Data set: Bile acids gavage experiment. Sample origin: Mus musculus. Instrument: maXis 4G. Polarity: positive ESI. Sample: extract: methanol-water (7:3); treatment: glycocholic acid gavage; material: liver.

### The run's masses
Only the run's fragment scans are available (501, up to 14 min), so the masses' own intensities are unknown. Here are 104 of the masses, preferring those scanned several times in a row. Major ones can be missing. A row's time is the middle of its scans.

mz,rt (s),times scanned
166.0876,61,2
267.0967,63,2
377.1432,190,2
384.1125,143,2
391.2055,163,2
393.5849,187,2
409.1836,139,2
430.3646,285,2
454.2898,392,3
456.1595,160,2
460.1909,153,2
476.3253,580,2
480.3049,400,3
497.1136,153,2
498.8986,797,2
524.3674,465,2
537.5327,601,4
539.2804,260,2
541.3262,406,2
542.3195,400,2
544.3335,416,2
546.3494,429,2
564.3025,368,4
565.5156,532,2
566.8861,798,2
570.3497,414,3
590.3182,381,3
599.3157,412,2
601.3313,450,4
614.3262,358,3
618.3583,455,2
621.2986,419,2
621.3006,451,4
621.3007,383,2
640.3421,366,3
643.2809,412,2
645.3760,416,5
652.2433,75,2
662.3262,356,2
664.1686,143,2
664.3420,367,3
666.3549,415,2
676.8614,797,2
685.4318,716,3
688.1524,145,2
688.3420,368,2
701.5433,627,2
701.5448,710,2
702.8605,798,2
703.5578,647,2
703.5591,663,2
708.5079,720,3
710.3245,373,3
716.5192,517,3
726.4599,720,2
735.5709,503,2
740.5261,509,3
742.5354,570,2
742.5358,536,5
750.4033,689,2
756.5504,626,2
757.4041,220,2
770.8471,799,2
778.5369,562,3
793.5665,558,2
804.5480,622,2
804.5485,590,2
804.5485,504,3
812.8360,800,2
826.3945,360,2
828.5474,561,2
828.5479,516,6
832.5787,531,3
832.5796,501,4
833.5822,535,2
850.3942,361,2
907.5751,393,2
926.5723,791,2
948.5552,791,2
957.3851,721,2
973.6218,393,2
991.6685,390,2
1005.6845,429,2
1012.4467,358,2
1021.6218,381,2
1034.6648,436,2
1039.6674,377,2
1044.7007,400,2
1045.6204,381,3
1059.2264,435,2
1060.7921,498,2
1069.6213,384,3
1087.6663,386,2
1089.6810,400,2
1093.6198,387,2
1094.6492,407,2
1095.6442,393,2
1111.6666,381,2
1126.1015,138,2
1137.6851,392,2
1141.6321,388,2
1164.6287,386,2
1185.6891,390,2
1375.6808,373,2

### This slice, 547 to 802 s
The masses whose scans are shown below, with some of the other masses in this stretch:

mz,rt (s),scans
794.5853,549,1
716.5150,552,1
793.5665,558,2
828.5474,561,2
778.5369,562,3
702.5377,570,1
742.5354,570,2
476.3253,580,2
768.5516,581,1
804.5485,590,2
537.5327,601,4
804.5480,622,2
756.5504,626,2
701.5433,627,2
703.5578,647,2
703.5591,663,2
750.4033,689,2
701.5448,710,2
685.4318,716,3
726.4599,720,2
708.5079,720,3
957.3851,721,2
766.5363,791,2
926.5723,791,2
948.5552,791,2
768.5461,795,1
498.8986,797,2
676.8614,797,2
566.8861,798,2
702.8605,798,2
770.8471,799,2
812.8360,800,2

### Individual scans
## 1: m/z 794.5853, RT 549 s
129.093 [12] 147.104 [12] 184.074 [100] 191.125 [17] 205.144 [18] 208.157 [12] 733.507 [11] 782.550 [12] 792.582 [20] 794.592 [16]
Best ion formula, uncertain: C42H85NO10P+.
Annotated peaks:
- 147.104 C10H13N+•
- 205.144 C10H21O4+
- 794.592 C42H85NO10P+ (precursor)

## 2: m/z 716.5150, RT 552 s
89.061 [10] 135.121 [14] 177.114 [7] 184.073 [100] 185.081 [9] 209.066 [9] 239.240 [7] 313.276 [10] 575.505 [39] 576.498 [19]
Ion formula C39H75NO8P+; adduct and structure open. Class: Glycerophospholipids.
Annotated peaks:
- 185.081 C9H13O4+
- 575.505 C37H67O4+
- 576.498 C36H66NO4+

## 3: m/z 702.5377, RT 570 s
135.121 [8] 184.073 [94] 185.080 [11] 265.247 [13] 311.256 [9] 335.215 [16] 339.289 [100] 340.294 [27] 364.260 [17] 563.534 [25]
Ion formula C39H77NO7P+; adduct and structure open.
Annotated peaks:
- 311.256 C19H35O3+
- 339.289 C21H39O3+
- 364.260 C18H39NO4P+

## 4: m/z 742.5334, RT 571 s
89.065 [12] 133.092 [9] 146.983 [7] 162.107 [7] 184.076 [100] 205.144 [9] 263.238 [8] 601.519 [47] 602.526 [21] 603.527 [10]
Ion formula C41H77NO8P+; adduct and structure open.
Annotated peaks:
- 146.983 C4H4O4P+
- 205.144 C10H21O4+
- 263.238 C18H31O+
- 601.519 C39H69O4+
- 602.526 C35H73NO4P+

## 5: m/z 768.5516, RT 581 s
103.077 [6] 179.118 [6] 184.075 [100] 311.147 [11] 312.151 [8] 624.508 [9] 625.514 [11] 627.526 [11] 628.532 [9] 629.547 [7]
Ion formula C43H79NO8P+; adduct and structure open. Class: Glycerophospholipids.
Annotated peaks:
- 103.077 C5H11O2+
- 628.532 C40H70NO4+

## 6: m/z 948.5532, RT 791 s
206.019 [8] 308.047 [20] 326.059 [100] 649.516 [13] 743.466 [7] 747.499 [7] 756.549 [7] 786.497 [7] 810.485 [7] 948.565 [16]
Best ion formula, uncertain: C49H84NNaO13P+.
Annotated peaks:
- 206.019 C4H10NNaO5P+
- 948.565 C49H84NNaO13P+ (precursor)

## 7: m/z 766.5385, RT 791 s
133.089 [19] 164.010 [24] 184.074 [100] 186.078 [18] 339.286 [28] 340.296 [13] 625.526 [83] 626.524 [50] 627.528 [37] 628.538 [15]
Best ion formula, uncertain: C43H77NO8P+. Class: Glycerophospholipids.
Annotated peaks:
- 133.089 C9H11N+•
- 164.010 C4H7NO4P+
- 626.524 C37H73NO4P+

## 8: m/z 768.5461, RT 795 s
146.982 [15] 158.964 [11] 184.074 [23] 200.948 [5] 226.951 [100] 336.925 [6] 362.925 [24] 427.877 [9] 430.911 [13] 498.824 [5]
Best ion formula, uncertain: C43H79NO8P+. Some main peaks are unassigned, so the spectrum may be mixed.

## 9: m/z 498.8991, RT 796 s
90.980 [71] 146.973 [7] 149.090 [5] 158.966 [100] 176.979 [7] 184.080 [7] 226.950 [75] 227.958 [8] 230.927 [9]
Likely salt cluster ion.

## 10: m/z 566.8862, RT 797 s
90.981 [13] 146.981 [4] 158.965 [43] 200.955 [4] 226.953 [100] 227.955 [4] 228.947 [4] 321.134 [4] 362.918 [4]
Likely salt cluster ion.

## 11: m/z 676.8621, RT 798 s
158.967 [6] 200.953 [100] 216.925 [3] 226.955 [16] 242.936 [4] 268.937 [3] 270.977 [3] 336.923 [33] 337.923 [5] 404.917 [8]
Likely inorganic or metal-containing ion.

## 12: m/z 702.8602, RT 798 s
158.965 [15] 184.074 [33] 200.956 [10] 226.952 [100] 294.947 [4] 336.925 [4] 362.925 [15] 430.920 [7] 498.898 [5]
Likely salt cluster ion. A better scan would help confirm this.

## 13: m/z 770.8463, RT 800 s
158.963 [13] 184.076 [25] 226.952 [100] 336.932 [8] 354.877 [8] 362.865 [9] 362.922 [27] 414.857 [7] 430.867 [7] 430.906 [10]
Likely salt cluster ion. A better scan would help confirm this.

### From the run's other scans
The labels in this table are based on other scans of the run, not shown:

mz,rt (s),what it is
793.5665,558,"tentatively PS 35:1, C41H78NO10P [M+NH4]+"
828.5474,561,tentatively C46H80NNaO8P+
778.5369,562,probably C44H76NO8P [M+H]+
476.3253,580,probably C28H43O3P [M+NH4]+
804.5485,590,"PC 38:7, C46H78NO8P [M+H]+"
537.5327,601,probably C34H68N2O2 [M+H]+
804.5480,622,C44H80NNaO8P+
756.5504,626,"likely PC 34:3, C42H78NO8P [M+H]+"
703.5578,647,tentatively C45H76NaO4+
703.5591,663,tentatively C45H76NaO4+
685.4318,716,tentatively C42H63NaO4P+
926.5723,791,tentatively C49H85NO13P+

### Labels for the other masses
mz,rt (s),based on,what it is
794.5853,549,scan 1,tentatively C42H85NO10P+
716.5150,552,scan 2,C39H75NO8P+
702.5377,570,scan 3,C39H77NO7P+
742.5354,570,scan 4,C41H77NO8P+
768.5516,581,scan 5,C43H79NO8P+
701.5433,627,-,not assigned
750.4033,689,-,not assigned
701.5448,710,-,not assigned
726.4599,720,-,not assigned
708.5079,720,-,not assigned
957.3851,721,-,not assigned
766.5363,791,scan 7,tentatively C43H77NO8P+
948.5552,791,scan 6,tentatively C49H84NNaO13P+
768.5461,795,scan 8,tentatively C43H79NO8P+ (the spectrum may be mixed)
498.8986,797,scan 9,probably a salt cluster ion
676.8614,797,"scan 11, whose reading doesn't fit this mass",not assigned
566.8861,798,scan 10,probably a salt cluster ion
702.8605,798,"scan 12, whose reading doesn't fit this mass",not assigned
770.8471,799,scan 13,probably a salt cluster ion
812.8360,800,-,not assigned